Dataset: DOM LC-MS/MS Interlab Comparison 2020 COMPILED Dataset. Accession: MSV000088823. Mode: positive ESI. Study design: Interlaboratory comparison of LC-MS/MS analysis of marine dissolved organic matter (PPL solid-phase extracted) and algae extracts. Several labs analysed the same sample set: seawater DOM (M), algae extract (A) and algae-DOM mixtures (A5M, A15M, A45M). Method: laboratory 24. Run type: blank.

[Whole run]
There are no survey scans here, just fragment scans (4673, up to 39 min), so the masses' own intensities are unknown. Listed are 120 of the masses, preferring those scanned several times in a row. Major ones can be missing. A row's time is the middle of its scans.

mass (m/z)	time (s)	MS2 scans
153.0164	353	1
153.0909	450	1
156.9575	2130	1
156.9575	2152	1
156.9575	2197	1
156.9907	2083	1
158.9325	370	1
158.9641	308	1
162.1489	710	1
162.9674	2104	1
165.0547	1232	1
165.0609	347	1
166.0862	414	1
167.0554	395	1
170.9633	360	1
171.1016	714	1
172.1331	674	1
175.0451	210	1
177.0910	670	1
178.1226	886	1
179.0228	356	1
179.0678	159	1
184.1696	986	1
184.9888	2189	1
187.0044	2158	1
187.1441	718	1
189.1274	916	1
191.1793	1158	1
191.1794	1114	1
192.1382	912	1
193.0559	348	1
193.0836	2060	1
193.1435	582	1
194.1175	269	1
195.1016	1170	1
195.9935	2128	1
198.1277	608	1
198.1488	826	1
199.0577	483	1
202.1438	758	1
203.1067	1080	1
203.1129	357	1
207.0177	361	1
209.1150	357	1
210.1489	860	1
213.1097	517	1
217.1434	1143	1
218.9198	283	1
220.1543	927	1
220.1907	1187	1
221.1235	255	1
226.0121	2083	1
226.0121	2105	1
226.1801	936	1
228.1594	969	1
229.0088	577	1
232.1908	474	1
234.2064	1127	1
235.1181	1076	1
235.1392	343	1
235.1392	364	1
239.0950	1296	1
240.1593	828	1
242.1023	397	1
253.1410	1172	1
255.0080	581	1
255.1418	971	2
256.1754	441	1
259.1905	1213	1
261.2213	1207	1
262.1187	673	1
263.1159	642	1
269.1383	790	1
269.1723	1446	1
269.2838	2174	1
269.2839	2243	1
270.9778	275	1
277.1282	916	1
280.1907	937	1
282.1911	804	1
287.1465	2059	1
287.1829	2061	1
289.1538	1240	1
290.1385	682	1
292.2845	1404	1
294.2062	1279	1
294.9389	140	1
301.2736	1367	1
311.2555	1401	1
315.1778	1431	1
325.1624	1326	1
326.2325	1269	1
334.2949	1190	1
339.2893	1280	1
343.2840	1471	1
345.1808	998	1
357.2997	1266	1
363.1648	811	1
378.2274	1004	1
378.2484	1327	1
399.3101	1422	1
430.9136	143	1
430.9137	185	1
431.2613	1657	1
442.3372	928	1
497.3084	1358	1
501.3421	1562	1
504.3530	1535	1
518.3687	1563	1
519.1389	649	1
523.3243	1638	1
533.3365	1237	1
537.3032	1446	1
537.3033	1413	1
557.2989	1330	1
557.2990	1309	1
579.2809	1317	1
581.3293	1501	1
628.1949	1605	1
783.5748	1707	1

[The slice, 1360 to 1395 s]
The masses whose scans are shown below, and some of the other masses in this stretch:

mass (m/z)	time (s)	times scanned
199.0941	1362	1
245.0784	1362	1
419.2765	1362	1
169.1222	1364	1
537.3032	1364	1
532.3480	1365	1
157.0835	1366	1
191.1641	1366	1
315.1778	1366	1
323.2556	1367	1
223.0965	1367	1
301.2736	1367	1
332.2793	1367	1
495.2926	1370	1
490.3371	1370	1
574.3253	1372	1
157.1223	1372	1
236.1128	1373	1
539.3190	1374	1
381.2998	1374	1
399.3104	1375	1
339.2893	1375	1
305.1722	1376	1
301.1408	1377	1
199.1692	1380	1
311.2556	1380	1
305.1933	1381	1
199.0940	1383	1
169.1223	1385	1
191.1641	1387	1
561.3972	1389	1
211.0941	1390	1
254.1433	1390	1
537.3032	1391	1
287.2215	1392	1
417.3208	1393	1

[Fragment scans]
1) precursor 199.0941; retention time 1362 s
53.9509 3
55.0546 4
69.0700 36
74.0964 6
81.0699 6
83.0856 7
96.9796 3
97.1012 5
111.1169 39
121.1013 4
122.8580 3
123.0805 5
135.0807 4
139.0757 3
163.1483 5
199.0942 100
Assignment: Ion formula probably C8H16NaO4+. Confidence 0.68.
Peak formulas, by exact mass: 55.0546 = C4H7+ loss of C4H9NaO4; 69.0700 = C5H9+ loss of C3H7NaO4; 81.0699 = C6H9+; 83.0856 = C6H11+ loss of C2H5NaO4; 97.1012 = C7H13+ loss of CH3NaO4; 123.0805 = C8H11O+; 139.0757 = C8H11O2+; 199.0942 = precursor

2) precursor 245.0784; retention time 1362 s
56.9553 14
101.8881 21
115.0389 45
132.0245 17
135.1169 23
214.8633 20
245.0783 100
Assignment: Ion formula C12H14NaO4+; adduct and structure open. Another ion of the same compound would help confirm this.

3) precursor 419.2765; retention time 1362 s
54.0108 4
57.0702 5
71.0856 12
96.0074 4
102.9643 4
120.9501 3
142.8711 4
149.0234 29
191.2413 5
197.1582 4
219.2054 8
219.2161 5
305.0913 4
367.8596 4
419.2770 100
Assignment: Small ions: 71.0856 C5H11+, 57.0702 C4H9+.

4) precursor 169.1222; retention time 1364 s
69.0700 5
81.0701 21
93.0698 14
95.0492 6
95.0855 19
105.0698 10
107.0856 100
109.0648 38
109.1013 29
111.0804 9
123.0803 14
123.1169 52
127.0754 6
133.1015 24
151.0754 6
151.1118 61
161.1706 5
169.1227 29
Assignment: Likely formula C10H16O2 ([M+H]+, ion C10H17O2+). Confidence 0.95.
Peak formulas, by exact mass: 69.0700 = C5H9+ loss of C5H8O2; 81.0701 = C6H9+ loss of C4H8O2; 93.0698 = C7H9+ loss of C3H8O2; 95.0492 = C6H7O+ loss of C4H10O; 95.0855 = C7H11+ loss of C3H6O2; 105.0698 = C8H9+; 107.0856 = C8H11+ loss of C2H6O2; 109.0648 = C7H9O+ loss of C3H8O; 109.1013 = C8H13+ loss of C2H4O2; 111.0804 = C7H11O+ loss of C3H6O; 123.0803 = C8H11O+ loss of C2H6O; 123.1169 = C9H15+ loss of CH2O2; 127.0754 = C7H11O2+ loss of C3H6; 133.1015 = C10H13+ loss of 2 H2O; 151.1118 = C10H15O+ loss of H2O; 169.1227 = precursor

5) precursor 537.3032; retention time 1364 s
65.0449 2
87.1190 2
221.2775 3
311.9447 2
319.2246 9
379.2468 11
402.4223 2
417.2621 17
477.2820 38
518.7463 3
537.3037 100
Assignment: Likely formula C27H46O9 ([M+Na]+, ion C27H46NaO9+). Confidence 0.98.
Peak formulas, by exact mass: 319.2246 = C18H32NaO3+; 379.2468 = C20H36NaO5+ loss of C7H10O4; 417.2621 = C23H38NaO5+ loss of C4H8O4; 477.2820 = C25H42NaO7+ loss of C2H4O2; 537.3037 = precursor

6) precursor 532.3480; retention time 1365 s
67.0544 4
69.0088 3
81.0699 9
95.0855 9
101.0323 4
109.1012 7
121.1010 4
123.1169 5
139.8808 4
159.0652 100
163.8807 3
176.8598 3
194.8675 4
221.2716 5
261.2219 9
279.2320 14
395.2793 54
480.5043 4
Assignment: Comes out with scan 5, and the two masses fit one molecule, C27H46O9, as [M+Na]+ there and [M+NH4]+ here. That would make the ion C27H50NO9+.
Peak formulas, by exact mass: 81.0699 = C6H9+; 95.0855 = C7H11+; 109.1012 = C8H13+; 121.1010 = C9H13+; 123.1169 = C9H15+; 159.0652 = C7H11O4+; 261.2219 = C18H29O+; 279.2320 = C18H31O2+; 395.2793 = C23H39O5+ loss of C4H11NO4

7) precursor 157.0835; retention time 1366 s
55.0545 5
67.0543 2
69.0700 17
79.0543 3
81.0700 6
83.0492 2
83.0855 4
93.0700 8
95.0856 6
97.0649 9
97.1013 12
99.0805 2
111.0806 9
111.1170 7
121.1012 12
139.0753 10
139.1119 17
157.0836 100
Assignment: Likely formula C6H14O3 ([M+Na]+, ion C6H14NaO3+).

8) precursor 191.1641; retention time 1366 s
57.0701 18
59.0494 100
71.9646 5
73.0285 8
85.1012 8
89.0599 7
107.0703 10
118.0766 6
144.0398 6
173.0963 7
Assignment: Likely formula C10H22O3 ([M+H]+, ion C10H23O3+). Confidence 0.96. Class: Organooxygen compounds.
Peak formulas, by exact mass: 57.0701 = C4H9+ loss of C6H14O3; 59.0494 = C3H7O+ loss of C7H16O2; 73.0285 = C3H5O2+; 85.1012 = C6H13+ loss of C4H10O3; 89.0599 = C4H9O2+ loss of C6H14O; 107.0703 = C4H11O3+ loss of C6H12

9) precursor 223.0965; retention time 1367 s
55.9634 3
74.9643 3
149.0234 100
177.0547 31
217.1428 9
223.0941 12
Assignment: Tentatively Diethyl phthalate, CCOC(=O)c1ccccc1C(=O)OCC (C12H14O4, [M+H]+). Confidence 0.60.
Ranked candidates for C12H14O4 [M+H]+: Diethyl phthalate, CCOC(=O)c1ccccc1C(=O)OCC, p=0.60; not listed, p=0.40
Peak formulas, by exact mass: 149.0234 = C8H5O3+ loss of C4H10O; 177.0547 = C10H9O3+ loss of C2H6O; 223.0941 = precursor

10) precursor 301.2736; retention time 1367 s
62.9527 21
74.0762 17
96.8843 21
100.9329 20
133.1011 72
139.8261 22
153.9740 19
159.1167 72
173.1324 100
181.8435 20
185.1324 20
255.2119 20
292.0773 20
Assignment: Ion formula C18H37O3+; adduct and structure open. Another ion of the same compound would help confirm this.

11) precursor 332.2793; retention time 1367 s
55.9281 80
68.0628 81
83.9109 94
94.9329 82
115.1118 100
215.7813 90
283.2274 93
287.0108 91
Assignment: Ion formula probably C18H38NO4+.

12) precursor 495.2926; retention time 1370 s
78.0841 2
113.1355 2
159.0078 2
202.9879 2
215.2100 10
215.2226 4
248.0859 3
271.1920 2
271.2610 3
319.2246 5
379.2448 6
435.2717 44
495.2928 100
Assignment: Likely formula C25H44O8 ([M+Na]+, ion C25H44NaO8+). Confidence 0.95. Class: Fatty Acyls.
Peak formulas, by exact mass: 319.2246 = C18H32NaO3+ loss of C7H12O5; 379.2448 = C20H36NaO5+ loss of C5H8O3; 435.2717 = C23H40NaO6+ loss of C2H4O2; 495.2928 = precursor

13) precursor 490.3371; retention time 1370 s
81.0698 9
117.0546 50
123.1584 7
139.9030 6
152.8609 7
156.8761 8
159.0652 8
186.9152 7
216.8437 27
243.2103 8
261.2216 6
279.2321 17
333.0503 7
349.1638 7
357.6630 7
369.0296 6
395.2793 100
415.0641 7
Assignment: Elutes with scan 12, and together they fit one molecule, C25H44O8, as [M+Na]+ there and [M+NH4]+ here. So this ion is probably C25H48NO8+.
Peak formulas, by exact mass: 81.0698 = C6H9+; 117.0546 = C5H9O3+; 159.0652 = C7H11O4+; 243.2103 = C18H27+; 261.2216 = C18H29O+; 279.2321 = C18H31O2+; 395.2793 = C23H39O5+

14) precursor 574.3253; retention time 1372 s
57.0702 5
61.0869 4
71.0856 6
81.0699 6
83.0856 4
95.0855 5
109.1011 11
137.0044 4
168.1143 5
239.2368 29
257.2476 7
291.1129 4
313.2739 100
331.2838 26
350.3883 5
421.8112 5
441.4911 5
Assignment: A weak lead: SQMG 16:0, C25H48O11S, [M+NH4]+. Confidence 0.57.
Peak formulas, by exact mass: 57.0702 = C4H9+; 71.0856 = C5H11+; 81.0699 = C6H9+; 95.0855 = C7H11+; 109.1011 = C8H13+; 239.2368 = C16H31O+; 257.2476 = C16H33O2+; 313.2739 = C19H37O3+; 331.2838 = C19H39O4+

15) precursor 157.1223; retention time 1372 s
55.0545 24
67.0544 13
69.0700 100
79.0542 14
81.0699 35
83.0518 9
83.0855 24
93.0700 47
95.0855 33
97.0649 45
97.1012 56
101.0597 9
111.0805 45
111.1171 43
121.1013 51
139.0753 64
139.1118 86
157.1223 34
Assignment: Likely formula C9H16O2 ([M+H]+, ion C9H17O2+). Confidence 0.93. Class: Lactones.
Ranked candidates for C9H16O2 [M+H]+: Hept-trans-2-en-1-yl acetate, CCCCC=CCOC(C)=O, p=0.03; hex-2-en-1-yl propanoate, CCCC=CCOC(=O)CC, p=0.03; Delta-nonalactone, CCCCC1CCCC(=O)O1, p=0.03; Allyl hexanoate, C=CCOC(=O)CCCCC, p=0.03; not listed, p=0.88
Peak formulas, by exact mass: 55.0545 = C4H7+ loss of C5H10O2; 67.0544 = C5H7+ loss of C4H10O2; 69.0700 = C5H9+ loss of C4H8O2; 79.0542 = C6H7+; 81.0699 = C6H9+ loss of C3H8O2; 83.0855 = C6H11+ loss of C3H6O2; 93.0700 = C7H9+; 95.0855 = C7H11+ loss of C2H6O2; 97.0649 = C6H9O+ loss of C3H8O; 97.1012 = C7H13+ loss of C2H4O2; 101.0597 = C5H9O2+ loss of C4H8; 111.0805 = C7H11O+ loss of C2H6O; 111.1171 = C8H15+ loss of CH2O2; 121.1013 = C9H13+ loss of 2 H2O; 139.1118 = C9H15O+ loss of H2O; 157.1223 = precursor

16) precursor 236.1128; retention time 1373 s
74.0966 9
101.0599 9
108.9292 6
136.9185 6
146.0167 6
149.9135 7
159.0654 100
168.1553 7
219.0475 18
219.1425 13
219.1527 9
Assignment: Ion formula C9H18NO6+; adduct and structure open. Confidence 0.98.
Ranked candidates for C9H14O6 [M+NH4]+: triacetin, CC(=O)OCC(COC(C)=O)OC(C)=O, p=0.49; not listed, p=0.51
Peak formulas, by exact mass: 101.0599 = C5H9O2+ loss of C4H9NO4; 159.0654 = C7H11O4+ loss of C2H7NO2

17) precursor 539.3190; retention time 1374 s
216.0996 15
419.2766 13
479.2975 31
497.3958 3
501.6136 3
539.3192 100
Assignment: Ion formula probably C27H48NaO9+. Confidence 0.71.
Peak formulas, by exact mass: 419.2766 = C23H40NaO5+ loss of C4H8O4; 479.2975 = C25H44NaO7+ loss of C2H4O2; 539.3192 = precursor

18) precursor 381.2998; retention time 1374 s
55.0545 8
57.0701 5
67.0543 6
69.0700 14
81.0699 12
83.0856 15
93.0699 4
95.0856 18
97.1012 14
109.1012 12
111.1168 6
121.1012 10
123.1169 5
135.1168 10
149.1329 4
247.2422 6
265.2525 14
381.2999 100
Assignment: Ion formula C23H41O4+; adduct and structure open. Confidence 1.00. Class: Glycerolipids.
Peak formulas, by exact mass: 55.0545 = C4H7+; 57.0701 = C4H9+; 67.0543 = C5H7+; 69.0700 = C5H9+; 81.0699 = C6H9+; 83.0856 = C6H11+; 93.0699 = C7H9+; 95.0856 = C7H11+; 97.1012 = C7H13+; 109.1012 = C8H13+; 111.1168 = C8H15+; 121.1012 = C9H13+; 123.1169 = C9H15+; 135.1168 = C10H15+; 149.1329 = C11H17+; 247.2422 = C18H31+ loss of C5H10O4; 265.2525 = C18H33O+ loss of C5H8O3; 381.2999 = precursor

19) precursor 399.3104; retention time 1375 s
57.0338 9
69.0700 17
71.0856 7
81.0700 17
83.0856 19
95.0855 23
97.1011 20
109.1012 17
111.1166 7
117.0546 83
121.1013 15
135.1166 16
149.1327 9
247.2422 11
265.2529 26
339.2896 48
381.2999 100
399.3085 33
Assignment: Ion formula probably C23H43O5+.
Peak formulas, by exact mass: 57.0338 = C3H5O+; 69.0700 = C5H9+; 71.0856 = C5H11+; 81.0700 = C6H9+; 83.0856 = C6H11+; 95.0855 = C7H11+; 97.1011 = C7H13+; 109.1012 = C8H13+; 111.1166 = C8H15+; 117.0546 = C5H9O3+; 121.1013 = C9H13+; 135.1166 = C10H15+; 149.1327 = C11H17+; 247.2422 = C18H31+ loss of C5H12O5; 265.2529 = C18H33O+ loss of C5H10O4; 339.2896 = C21H39O3+ loss of C2H4O2; 381.2999 = C23H41O4+ loss of H2O; 399.3085 = precursor

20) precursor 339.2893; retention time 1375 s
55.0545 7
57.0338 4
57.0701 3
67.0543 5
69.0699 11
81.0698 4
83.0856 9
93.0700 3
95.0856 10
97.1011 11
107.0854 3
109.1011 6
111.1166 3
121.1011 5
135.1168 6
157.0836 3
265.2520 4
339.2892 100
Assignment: Ion formula C21H39O3+; adduct and structure open. Confidence 1.00. Class: Glycerolipids.
Peak formulas, by exact mass: 55.0545 = C4H7+; 57.0338 = C3H5O+; 57.0701 = C4H9+; 67.0543 = C5H7+; 69.0699 = C5H9+; 81.0698 = C6H9+; 83.0856 = C6H11+; 93.0700 = C7H9+; 95.0856 = C7H11+; 97.1011 = C7H13+; 107.0854 = C8H11+; 109.1011 = C8H13+; 111.1166 = C8H15+; 121.1011 = C9H13+; 135.1168 = C10H15+; 265.2520 = C18H33O+ loss of C3H6O2; 339.2892 = precursor

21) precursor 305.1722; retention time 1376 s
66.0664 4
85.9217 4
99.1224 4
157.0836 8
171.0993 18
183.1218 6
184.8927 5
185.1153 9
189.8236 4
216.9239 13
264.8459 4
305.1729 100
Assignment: Ion formula probably C16H26NaO4+. Another ion of the same compound would help confirm this.

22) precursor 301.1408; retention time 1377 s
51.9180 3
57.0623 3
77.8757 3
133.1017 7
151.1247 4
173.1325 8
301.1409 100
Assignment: [M+Na]+ of C16H22O4; a weak lead is Dibutyl phthalate, CCCCOC(=O)c1ccccc1C(=O)OCCCC or something close to it. Confidence 0.53. Class: Benzene and substituted derivatives. Another ion of the same compound would help confirm this.
Peak formulas, by exact mass: 133.1017 = C10H13+ loss of C6H9NaO4; 173.1325 = C13H17+ loss of C3H5NaO4; 301.1409 = precursor

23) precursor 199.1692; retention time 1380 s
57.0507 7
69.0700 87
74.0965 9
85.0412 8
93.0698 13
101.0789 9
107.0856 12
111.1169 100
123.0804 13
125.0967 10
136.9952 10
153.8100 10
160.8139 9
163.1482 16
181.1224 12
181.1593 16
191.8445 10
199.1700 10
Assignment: Likely formula C12H22O2 ([M+H]+, ion C12H23O2+). Confidence 0.86.
Ranked candidates for C12H22O2 [M+H]+: 1-Octen-3-yl butyrate, C=CC(CCCCC)OC(=O)CCC, p=0.13; not listed, p=0.87
Peak formulas, by exact mass: 69.0700 = C5H9+ loss of C7H14O2; 93.0698 = C7H9+; 107.0856 = C8H11+; 111.1169 = C8H15+ loss of C4H8O2; 125.0967 = C8H13O+ loss of C4H10O; 163.1482 = C12H19+ loss of 2 H2O; 181.1593 = C12H21O+ loss of H2O; 199.1700 = precursor

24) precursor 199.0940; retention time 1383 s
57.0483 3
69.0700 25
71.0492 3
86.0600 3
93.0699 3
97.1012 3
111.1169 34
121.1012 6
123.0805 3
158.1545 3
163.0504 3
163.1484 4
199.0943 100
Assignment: Ion formula probably C8H16NaO4+. Confidence 0.68.
Peak formulas, by exact mass: 69.0700 = C5H9+ loss of C3H7NaO4; 71.0492 = C4H7O+ loss of C4H9NaO3; 93.0699 = C7H9+; 97.1012 = C7H13+ loss of CH3NaO4; 123.0805 = C8H11O+; 199.0943 = precursor

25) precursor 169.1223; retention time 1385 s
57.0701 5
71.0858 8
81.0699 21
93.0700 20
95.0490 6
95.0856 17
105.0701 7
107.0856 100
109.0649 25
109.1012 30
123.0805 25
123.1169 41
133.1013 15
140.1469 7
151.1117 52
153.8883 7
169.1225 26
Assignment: Likely formula C10H16O2 ([M+H]+, ion C10H17O2+). Confidence 0.95.
Peak formulas, by exact mass: 57.0701 = C4H9+ loss of C6H8O2; 71.0858 = C5H11+ loss of C5H6O2; 81.0699 = C6H9+ loss of C4H8O2; 93.0700 = C7H9+ loss of C3H8O2; 95.0490 = C6H7O+ loss of C4H10O; 95.0856 = C7H11+ loss of C3H6O2; 105.0701 = C8H9+; 107.0856 = C8H11+ loss of C2H6O2; 109.0649 = C7H9O+ loss of C3H8O; 109.1012 = C8H13+ loss of C2H4O2; 123.0805 = C8H11O+ loss of C2H6O; 123.1169 = C9H15+ loss of CH2O2; 133.1013 = C10H13+ loss of 2 H2O; 151.1117 = C10H15O+ loss of H2O; 169.1225 = precursor

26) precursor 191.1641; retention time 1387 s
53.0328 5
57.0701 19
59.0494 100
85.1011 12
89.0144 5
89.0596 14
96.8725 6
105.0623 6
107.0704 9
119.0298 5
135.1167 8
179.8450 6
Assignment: Likely formula C10H22O3 ([M+H]+, ion C10H23O3+). Confidence 0.97. Class: Organooxygen compounds.
Peak formulas, by exact mass: 57.0701 = C4H9+ loss of C6H14O3; 59.0494 = C3H7O+ loss of C7H16O2; 85.1011 = C6H13+ loss of C4H10O3; 89.0596 = C4H9O2+ loss of C6H14O; 107.0704 = C4H11O3+ loss of C6H12

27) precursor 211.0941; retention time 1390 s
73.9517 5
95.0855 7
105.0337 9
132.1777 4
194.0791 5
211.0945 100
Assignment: Likely formula C9H16O4 ([M+Na]+, ion C9H16NaO4+). Another ion of the same compound would help confirm this. Confidence 0.87.
Peak formulas, by exact mass: 95.0855 = C7H11+ loss of C2H5NaO4; 105.0337 = C7H5O+; 211.0945 = precursor

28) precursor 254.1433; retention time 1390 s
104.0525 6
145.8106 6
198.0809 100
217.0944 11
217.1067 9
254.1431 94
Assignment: Likely Irgarol, CSc1nc(NC2CC2)nc(NC(C)(C)C)n1 or a close isomer (C11H19N5S, [M+H]+). Confidence 0.80. Class: Triazines.
Ranked candidates for C11H19N5S [M+H]+: Irgarol, CSc1nc(NC2CC2)nc(NC(C)(C)C)n1, p=0.25; C=CCNc1nc(NC(C)(C)C)nc(SC)n1 (in silico), p=0.06; not listed, p=0.69
Peak formulas, by exact mass: 104.0525 = C4H10NS+ loss of C7H10N4; 198.0809 = C7H12N5S+ loss of C4H8; 254.1431 = precursor

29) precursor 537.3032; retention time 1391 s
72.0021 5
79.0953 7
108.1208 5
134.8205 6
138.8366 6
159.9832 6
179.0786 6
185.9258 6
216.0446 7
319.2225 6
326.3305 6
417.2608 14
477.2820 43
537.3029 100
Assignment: Ion formula probably C27H46NaO9+.

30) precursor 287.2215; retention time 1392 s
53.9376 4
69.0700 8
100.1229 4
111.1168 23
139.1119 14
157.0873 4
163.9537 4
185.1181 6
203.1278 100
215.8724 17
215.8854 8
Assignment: Likely formula C16H30O4 ([M+H]+, ion C16H31O4+). Confidence 0.96. Class: Fatty Acyls.
Ranked candidates for C16H30O4 [M+H]+: Diisopropyl sebacate, CC(C)OC(=O)CCCCCCCCC(=O)OC(C)C, p=0.12; not listed, p=0.88
Peak formulas, by exact mass: 69.0700 = C5H9+; 111.1168 = C8H15+ loss of C8H16O4; 139.1119 = C9H15O+ loss of C7H16O3; 185.1181 = C10H17O3+ loss of C6H14O; 203.1278 = C10H19O4+ loss of C6H12

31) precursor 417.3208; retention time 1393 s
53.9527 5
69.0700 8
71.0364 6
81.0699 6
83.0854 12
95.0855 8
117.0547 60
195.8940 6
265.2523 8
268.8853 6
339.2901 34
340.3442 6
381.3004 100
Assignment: Ion formula probably C23H45O6+.
Peak formulas, by exact mass: 69.0700 = C5H9+; 81.0699 = C6H9+; 83.0854 = C6H11+; 95.0855 = C7H11+; 117.0547 = C5H9O3+; 265.2523 = C18H33O+ loss of C5H12O5; 339.2901 = C21H39O3+ loss of C2H6O3; 381.3004 = C23H41O4+ loss of 2 H2O

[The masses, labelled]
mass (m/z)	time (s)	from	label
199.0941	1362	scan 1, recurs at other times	tentatively C8H16NaO4+ (perhaps background, or a peak's tail)
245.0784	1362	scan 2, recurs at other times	probably C12H14NaO4+ (perhaps background, or a peak's tail)
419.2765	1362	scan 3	unknown
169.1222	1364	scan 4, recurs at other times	probably C10H16O2 [M+H]+ (perhaps background, or a peak's tail)
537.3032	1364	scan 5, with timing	probably [M+Na]+ of the molecule that gives 532.3480 (C27H46O9)
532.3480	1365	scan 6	probably C27H46O9 [M+NH4]+
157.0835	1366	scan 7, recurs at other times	probably C6H14O3 [M+Na]+ (perhaps background, or a peak's tail)
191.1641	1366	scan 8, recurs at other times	probably C10H22O3 [M+H]+ (perhaps background, or a peak's tail)
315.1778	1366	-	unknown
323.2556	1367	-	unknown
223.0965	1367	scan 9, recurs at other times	tentatively Diethyl phthalate, C12H14O4 [M+H]+, usually a lab contaminant (perhaps background, or a peak's tail)
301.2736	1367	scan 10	probably C18H37O3+
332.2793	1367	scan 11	tentatively C18H38NO4+
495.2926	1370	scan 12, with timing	probably [M+Na]+ of the molecule that gives 490.3371 (C25H44O8)
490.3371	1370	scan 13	probably C25H44O8 [M+NH4]+
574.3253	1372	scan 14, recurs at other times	tentatively SQMG 16:0, C25H48O11S [M+NH4]+ (perhaps background, or a peak's tail)
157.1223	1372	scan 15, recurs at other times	probably C9H16O2 [M+H]+ (perhaps background, or a peak's tail)
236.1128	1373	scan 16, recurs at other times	C9H18NO6+ (perhaps background, or a peak's tail)
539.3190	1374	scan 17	tentatively C27H48NaO9+
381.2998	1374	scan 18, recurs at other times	C23H41O4+ (perhaps background, or a peak's tail)
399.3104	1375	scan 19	tentatively C23H43O5+
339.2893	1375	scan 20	C21H39O3+
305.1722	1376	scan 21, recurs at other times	tentatively C16H26NaO4+ (perhaps background, or a peak's tail)
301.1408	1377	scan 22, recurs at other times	tentatively Dibutyl phthalate or an isomer, C16H22O4 [M+Na]+, usually a lab contaminant (perhaps background, or a peak's tail)
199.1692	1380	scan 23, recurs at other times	probably C12H22O2 [M+H]+ (perhaps background, or a peak's tail)
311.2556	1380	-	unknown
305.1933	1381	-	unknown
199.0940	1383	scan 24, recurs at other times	tentatively C8H16NaO4+ (perhaps background, or a peak's tail)
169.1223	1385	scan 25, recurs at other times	probably C10H16O2 [M+H]+ (perhaps background, or a peak's tail)
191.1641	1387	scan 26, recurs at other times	probably C10H22O3 [M+H]+ (perhaps background, or a peak's tail)
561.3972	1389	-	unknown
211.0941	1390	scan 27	probably C9H16O4 [M+Na]+
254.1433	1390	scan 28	likely Irgarol or an isomer, C11H19N5S [M+H]+
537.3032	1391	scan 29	tentatively C27H46NaO9+
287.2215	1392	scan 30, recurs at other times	probably C16H30O4 [M+H]+ (perhaps background, or a peak's tail)
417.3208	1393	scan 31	tentatively C23H45O6+

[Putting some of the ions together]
- At 1365 s, 2 masses probably come from one molecule, C27H46O9: 532.3480 [M+NH4]+ and 537.3032 [M+Na]+.
- At 1370 s, 2 masses probably come from one molecule, C25H44O8: 490.3371 [M+NH4]+ and 495.2926 [M+Na]+.